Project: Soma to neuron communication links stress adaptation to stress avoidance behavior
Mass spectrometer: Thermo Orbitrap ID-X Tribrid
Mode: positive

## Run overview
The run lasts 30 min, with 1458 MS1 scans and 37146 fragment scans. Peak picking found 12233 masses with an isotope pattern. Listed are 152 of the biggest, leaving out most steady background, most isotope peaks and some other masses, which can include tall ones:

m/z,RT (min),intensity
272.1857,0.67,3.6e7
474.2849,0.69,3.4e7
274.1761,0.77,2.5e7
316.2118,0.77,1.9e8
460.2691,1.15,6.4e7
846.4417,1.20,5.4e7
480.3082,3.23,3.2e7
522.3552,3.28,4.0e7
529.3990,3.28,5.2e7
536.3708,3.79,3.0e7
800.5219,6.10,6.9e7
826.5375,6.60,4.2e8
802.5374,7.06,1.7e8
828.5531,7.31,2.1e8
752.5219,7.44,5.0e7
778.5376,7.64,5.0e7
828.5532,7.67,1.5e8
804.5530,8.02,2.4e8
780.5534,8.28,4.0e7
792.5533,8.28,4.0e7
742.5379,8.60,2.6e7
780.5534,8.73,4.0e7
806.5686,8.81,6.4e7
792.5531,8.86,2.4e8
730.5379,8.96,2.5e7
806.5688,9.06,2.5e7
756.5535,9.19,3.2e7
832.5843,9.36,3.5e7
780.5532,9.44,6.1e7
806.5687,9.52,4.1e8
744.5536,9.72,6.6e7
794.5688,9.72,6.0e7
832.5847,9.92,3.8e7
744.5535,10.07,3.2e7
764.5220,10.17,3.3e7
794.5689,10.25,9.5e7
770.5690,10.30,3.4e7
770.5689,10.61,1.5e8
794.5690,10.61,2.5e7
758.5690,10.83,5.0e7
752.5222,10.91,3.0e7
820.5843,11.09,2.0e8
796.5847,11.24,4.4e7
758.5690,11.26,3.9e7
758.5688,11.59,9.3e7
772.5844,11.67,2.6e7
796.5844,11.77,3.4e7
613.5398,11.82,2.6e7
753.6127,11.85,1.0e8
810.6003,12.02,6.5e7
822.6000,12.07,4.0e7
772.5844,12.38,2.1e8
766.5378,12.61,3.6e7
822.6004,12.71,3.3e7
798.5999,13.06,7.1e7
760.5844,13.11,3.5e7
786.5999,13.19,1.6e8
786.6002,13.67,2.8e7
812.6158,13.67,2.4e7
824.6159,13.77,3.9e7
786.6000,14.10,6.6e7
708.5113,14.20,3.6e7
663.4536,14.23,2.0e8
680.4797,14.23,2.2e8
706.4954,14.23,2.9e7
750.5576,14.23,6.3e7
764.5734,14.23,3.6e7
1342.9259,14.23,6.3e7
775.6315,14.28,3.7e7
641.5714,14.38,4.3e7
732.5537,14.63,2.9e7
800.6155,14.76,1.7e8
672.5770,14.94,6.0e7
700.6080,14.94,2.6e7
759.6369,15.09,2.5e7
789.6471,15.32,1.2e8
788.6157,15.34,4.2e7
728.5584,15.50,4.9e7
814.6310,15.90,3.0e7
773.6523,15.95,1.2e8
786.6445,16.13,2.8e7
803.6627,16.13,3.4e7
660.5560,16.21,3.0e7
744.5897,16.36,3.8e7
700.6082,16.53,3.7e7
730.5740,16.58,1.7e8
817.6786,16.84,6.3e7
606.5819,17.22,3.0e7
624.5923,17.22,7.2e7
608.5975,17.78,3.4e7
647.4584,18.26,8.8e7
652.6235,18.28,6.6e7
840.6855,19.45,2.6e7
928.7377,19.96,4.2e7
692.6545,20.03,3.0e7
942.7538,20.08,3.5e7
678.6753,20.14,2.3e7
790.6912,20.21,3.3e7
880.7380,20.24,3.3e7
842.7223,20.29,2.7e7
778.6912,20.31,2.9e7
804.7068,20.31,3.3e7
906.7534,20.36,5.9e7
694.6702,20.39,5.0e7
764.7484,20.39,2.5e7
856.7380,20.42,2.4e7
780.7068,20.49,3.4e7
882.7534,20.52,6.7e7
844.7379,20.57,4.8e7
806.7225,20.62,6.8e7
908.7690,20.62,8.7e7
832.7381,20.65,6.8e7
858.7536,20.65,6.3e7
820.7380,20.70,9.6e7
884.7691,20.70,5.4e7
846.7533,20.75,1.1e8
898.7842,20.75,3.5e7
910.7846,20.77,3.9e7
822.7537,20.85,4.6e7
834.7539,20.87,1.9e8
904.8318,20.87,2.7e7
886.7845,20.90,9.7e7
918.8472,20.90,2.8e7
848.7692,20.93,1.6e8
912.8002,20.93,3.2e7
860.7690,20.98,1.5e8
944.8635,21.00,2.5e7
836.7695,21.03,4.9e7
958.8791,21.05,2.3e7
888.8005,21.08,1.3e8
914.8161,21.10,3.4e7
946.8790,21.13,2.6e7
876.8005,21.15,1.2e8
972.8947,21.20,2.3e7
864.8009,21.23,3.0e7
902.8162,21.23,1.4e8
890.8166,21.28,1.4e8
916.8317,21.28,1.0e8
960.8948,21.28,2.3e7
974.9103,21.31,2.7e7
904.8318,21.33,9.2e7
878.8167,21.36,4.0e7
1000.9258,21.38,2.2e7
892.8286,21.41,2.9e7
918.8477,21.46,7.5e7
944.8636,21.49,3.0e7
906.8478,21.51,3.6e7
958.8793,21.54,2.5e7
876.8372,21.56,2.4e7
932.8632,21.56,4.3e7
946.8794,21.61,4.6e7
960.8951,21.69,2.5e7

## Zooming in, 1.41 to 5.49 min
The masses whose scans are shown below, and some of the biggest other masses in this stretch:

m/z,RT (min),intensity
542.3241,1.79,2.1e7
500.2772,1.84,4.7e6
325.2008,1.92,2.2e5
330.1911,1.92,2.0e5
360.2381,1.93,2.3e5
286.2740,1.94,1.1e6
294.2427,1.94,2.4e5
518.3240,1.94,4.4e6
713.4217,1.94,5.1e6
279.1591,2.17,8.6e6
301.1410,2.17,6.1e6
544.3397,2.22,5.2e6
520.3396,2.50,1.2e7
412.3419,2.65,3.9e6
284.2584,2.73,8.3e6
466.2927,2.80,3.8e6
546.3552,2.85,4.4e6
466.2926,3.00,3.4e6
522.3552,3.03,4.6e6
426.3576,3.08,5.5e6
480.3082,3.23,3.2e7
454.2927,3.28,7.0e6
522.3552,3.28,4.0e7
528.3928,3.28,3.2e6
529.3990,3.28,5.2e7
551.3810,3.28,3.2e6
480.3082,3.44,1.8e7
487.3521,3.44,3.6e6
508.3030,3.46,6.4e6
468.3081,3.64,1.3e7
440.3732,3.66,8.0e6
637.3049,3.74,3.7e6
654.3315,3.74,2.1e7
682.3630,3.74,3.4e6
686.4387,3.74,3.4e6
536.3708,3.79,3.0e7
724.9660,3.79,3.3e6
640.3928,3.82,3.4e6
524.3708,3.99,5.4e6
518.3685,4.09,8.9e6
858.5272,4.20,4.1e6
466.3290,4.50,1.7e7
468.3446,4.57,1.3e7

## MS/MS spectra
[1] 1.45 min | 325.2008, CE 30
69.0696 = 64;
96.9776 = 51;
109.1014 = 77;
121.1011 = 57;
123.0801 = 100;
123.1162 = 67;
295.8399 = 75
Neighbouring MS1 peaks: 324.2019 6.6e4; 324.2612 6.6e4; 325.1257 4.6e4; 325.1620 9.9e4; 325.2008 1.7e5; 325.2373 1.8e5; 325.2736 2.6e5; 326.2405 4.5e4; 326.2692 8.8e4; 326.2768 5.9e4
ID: Ion C18H29O5+, likely [M+H]+ of C18H28O5; structure open. A better scan would help confirm this. Estimated probability 0.73. The spectrum may be mixed.
Candidates for C18H28O5 [M+H]+, with the chance of each: Hymeglusin, CC(=CC(=O)O)C=C(C)CC(C)CCCCC1OC(=O)C1CO, p=21%; CC(C)=CCCC(C)=CCCC(C)=CCOC(C(=O)O)C(=O)O, p=5%; CC1CCC(O)(C(C)C)C2C=C(COC(=O)CC(=O)O)CCC12, p=3%; other, p=71%
Assigned peaks: 69.0696 = C5H9+; 109.1014 = C8H13+; 121.1011 = C9H13+; 123.0801 = C8H11O+; 123.1162 = C9H15+

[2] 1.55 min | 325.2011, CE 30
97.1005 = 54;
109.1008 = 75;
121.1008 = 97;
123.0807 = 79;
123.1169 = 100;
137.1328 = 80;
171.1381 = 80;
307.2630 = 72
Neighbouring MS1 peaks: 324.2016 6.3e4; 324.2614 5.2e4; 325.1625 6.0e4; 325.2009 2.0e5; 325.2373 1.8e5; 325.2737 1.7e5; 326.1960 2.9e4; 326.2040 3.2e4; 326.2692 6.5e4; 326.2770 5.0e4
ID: Ion formula C18H29O5+; adduct and structure open. Estimated probability 0.93.
Assigned peaks: 97.1005 = C7H13+; 109.1008 = C8H13+; 121.1008 = C9H13+; 123.0807 = C8H11O+; 123.1169 = C9H15+; 137.1328 = C10H17+ loss of C8H12O5; 171.1381 = C10H19O2+ loss of C8H10O3

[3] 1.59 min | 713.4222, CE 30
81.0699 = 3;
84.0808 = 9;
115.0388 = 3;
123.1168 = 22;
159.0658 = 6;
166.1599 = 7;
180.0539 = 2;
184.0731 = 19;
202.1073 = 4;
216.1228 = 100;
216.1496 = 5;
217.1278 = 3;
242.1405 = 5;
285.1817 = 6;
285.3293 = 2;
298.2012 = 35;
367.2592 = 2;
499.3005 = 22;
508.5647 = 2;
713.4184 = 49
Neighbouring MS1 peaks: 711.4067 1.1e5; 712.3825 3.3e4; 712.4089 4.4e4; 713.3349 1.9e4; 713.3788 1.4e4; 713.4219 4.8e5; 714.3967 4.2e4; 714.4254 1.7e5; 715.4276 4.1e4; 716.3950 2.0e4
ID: Low-mass fragments fit 159.0658 C8H7N4+, 123.1168 C9H15+, 84.0808 C5H10N+. No formula scored well. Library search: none.

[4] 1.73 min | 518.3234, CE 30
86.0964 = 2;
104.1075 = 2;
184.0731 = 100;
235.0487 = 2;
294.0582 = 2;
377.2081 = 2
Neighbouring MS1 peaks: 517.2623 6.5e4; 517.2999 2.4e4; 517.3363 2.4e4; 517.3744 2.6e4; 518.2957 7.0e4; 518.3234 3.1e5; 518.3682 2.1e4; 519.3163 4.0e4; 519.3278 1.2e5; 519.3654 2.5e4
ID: lysophosphatidylcholine; LPC 18:3; C26H48NO7P; [M+H]+. The chain is known only by its carbons and double bonds.
Assigned peaks: 184.0731 = C5H15NO4P+

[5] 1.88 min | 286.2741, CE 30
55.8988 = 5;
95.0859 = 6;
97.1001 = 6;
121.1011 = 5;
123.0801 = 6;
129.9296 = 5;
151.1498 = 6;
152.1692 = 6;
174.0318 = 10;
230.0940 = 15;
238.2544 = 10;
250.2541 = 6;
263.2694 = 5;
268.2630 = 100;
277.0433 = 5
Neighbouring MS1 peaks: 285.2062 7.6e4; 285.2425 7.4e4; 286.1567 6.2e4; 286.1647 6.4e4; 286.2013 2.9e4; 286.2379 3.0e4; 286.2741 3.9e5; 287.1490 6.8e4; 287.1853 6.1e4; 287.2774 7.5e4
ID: Ion C17H36NO2+, likely [M+H]+ of C17H35NO2; structure open. A better scan would help confirm this. Estimated probability 0.93.
Assigned peaks: 95.0859 = C7H11+; 97.1001 = C7H13+ loss of C10H23NO2; 121.1011 = C9H13+; 123.0801 = C8H11O+; 268.2630 = C17H34NO+ loss of H2O

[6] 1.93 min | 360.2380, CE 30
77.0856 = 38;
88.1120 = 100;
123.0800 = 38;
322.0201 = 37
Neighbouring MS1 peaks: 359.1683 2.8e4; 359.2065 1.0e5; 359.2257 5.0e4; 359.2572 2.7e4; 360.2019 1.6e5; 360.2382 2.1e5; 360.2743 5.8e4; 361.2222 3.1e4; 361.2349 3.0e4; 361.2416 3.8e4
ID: Best ion formula, uncertain: C18H34NO6+. A better scan would help confirm this. Estimated probability 0.88. The spectrum may be mixed.
Assigned peaks: 88.1120 = C5H14N+; 123.0800 = C8H11O+

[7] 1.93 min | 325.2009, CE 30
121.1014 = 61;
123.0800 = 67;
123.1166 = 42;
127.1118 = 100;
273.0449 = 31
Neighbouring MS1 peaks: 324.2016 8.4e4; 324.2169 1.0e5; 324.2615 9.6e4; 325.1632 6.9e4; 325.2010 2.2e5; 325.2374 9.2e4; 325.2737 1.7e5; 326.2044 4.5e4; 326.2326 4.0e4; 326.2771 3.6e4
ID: Best ion formula, uncertain: C18H29O5+. Estimated probability 0.54. The spectrum may be mixed.
Assigned peaks: 121.1014 = C9H13+; 123.0800 = C8H11O+; 123.1166 = C9H15+; 127.1118 = C8H15O+ loss of C10H14O4

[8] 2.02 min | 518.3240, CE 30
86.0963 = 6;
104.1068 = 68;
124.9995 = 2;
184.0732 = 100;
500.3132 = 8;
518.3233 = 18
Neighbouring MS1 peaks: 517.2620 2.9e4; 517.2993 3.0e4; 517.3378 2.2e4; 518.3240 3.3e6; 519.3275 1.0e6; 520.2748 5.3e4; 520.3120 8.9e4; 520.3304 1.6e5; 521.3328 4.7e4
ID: LPC 18:3, C26H48NO7P, [M+H]+; lysophosphatidylcholine by its class-specific fragments.
Assigned peaks: 86.0963 = C5H12N+; 104.1068 = C5H14NO+; 184.0732 = C5H15NO4P+; 500.3132 = C26H47NO6P+ loss of H2O; 518.3233 = C26H49NO7P+ precursor

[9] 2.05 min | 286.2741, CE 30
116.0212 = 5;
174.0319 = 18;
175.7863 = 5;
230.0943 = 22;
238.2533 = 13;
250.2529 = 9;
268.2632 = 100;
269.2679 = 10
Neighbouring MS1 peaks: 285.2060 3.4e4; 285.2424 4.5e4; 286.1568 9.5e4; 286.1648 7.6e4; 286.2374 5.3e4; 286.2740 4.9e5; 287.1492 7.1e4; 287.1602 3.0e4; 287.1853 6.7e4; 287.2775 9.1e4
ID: Ion C17H36NO2+, likely [M+H]+ of C17H35NO2; structure open. Estimated probability 0.97.
Assigned peaks: 238.2533 = C16H32N+ loss of CH4O2; 250.2529 = C17H32N+ loss of 2 H2O; 268.2632 = C17H34NO+ loss of H2O

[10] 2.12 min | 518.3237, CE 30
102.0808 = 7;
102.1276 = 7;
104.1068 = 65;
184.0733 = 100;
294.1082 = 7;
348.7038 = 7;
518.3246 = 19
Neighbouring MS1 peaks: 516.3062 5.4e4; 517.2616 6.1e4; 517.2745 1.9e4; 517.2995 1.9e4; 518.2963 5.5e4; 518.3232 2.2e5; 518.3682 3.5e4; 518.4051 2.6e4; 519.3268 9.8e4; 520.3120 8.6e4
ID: Fragments are those of a lysophosphatidylcholine. Mass fits LPC 18:3, C26H48NO7P, as [M+H]+.
Assigned peaks: 102.1276 = C6H16N+; 104.1068 = C5H14NO+; 184.0733 = C5H15NO4P+; 518.3246 = C26H49NO7P+ precursor

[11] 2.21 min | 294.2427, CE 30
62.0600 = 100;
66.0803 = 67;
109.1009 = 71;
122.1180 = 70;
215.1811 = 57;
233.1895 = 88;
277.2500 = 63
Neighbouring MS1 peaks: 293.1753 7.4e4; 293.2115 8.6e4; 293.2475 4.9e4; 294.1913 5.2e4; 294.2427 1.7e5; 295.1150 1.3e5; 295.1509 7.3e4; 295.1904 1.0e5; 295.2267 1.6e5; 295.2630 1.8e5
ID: NAE 16:3, C18H31NO2, [M+H]+; N-acylethanolamine by its class-specific fragments.
Assigned peaks: 62.0600 = C2H8NO+; 109.1009 = C8H13+ loss of C10H19NO2; 233.1895 = C16H25O+ loss of C2H7NO

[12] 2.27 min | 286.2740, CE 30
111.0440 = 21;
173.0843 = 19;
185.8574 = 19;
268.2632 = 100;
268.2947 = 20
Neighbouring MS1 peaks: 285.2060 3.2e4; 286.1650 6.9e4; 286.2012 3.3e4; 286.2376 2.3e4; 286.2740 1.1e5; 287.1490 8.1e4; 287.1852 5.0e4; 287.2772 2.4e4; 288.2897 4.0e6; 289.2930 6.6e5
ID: Ion formula C17H36NO2+; adduct and structure open. Estimated probability 0.99.
Assigned peaks: 268.2632 = C17H34NO+ loss of H2O

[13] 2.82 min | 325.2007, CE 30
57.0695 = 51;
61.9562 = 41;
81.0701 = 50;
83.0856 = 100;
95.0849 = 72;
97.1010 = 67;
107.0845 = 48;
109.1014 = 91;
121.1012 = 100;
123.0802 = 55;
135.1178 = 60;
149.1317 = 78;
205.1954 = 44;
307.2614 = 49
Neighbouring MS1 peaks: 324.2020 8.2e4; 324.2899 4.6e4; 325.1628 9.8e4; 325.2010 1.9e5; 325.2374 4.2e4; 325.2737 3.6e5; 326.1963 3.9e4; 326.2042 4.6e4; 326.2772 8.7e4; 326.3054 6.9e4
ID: Best ion formula, uncertain: C18H29O5+. Estimated probability 0.68. The spectrum may be mixed.
Candidates for C18H28O5 [M+H]+, with the chance of each: Hymeglusin, CC(=CC(=O)O)C=C(C)CC(C)CCCCC1OC(=O)C1CO, p=17%; CCOC(=O)C(CC(C)=CCCC(C)=CCOC(C)=O)C(C)=O, p=5%; other, p=78%
Assigned peaks: 57.0695 = C4H9+; 81.0701 = C6H9+; 83.0856 = C6H11+; 95.0849 = C7H11+; 97.1010 = C7H13+; 107.0845 = C8H11+; 109.1014 = C8H13+; 121.1012 = C9H13+; 123.0802 = C8H11O+; 149.1317 = C11H17+ loss of C7H12O5; 205.1954 = C15H25+ loss of C3H4O5

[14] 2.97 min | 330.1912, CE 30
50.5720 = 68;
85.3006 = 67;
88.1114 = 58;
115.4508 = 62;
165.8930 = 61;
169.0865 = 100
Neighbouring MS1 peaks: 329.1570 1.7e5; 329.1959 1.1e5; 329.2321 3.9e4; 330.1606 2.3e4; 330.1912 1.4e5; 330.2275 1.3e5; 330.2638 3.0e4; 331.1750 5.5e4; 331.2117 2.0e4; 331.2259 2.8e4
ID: Best ion formula, uncertain: C16H28NO6+. A better scan would help confirm this. Much of the strong signal is not assigned to this ion. The spectrum may be mixed.

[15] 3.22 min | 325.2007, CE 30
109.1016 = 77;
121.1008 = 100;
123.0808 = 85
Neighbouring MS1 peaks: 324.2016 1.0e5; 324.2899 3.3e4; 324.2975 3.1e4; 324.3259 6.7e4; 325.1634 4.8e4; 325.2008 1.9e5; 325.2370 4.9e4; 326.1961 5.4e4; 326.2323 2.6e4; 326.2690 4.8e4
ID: Ion formula C18H29O5+; adduct and structure open. Estimated probability 0.97.
Assigned peaks: 109.1016 = C8H13+; 121.1008 = C9H13+; 123.0808 = C8H11O+

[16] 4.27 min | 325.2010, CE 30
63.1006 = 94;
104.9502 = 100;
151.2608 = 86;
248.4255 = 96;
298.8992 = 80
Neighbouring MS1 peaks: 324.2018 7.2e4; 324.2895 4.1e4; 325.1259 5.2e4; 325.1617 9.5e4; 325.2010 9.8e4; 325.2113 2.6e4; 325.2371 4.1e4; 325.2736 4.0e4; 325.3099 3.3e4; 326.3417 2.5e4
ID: Best ion formula, uncertain: C18H29O5+. Possibly formed in the source. Much of the strong signal is not assigned to this ion. The spectrum may be mixed.

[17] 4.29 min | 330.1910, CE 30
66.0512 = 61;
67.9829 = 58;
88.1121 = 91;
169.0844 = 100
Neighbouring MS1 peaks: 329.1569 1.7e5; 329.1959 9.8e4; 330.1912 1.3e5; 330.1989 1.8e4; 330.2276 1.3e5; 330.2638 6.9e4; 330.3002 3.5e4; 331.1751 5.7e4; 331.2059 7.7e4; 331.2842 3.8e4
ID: Best ion formula, uncertain: C16H28NO6+. A better scan would help confirm this. The spectrum may be mixed.

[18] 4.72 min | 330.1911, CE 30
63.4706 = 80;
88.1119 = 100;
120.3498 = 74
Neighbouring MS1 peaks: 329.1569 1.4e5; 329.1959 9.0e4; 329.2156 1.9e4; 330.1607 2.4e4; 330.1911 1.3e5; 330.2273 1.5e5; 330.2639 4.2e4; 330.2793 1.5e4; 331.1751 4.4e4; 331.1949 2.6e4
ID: Best ion formula, uncertain: C16H28NO6+. A better scan would help confirm this. Much of the strong signal is not assigned to this ion. The spectrum may be mixed.

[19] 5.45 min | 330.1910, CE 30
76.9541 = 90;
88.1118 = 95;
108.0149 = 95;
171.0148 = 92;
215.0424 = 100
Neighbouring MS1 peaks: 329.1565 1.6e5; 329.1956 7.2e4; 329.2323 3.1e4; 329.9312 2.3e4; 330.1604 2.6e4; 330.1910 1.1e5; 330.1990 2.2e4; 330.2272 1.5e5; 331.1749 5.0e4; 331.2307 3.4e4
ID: Best ion formula, uncertain: C16H28NO6+. A better scan would help confirm this. The spectrum may be mixed.

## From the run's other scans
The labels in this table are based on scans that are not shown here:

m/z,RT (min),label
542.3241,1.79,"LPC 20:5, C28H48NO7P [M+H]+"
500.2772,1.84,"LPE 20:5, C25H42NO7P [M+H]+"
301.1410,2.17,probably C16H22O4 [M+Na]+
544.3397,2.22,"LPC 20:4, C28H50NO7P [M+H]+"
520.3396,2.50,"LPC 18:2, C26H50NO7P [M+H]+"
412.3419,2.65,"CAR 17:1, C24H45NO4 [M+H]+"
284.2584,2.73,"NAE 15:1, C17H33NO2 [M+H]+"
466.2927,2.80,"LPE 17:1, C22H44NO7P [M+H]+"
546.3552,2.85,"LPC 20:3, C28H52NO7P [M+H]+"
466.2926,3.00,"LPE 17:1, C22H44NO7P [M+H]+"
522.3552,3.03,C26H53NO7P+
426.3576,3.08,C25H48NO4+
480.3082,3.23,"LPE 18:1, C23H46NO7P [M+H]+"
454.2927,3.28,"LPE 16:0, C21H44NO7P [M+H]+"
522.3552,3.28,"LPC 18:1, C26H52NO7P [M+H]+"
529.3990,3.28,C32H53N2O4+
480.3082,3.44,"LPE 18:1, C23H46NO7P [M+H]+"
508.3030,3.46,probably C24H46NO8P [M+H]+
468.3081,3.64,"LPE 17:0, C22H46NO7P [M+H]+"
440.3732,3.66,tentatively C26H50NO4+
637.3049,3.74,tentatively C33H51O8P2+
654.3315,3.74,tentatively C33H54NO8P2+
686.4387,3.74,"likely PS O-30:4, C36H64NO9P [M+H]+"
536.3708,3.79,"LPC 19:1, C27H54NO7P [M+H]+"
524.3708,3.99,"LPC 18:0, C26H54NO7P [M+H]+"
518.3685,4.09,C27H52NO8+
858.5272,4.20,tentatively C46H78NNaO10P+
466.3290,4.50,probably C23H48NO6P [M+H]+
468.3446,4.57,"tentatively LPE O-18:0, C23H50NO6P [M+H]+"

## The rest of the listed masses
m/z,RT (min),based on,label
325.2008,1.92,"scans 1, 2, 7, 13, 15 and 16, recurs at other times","probably C18H28O5 [M+H]+ (the spectrum may be mixed) (perhaps background, or a peak's tail)"
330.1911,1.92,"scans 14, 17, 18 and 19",tentatively C16H28NO6+ (the spectrum may be mixed)
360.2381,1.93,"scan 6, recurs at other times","tentatively C18H34NO6+ (the spectrum may be mixed) (perhaps background, or a peak's tail)"
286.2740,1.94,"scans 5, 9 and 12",probably C17H35NO2 [M+H]+
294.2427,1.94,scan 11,"NAE 16:3, C18H31NO2 [M+H]+"
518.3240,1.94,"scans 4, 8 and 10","LPC 18:3, C26H48NO7P [M+H]+"
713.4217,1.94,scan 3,no label
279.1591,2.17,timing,probably [M+H]+ of the molecule that gives 301.1410 (C16H22O4)
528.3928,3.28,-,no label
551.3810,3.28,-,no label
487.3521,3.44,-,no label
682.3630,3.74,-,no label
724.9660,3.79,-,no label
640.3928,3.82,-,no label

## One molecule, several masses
- At 2.17 min, 2 masses probably come from one molecule, C16H22O4: 301.1410 [M+Na]+ and 279.1591 [M+H]+.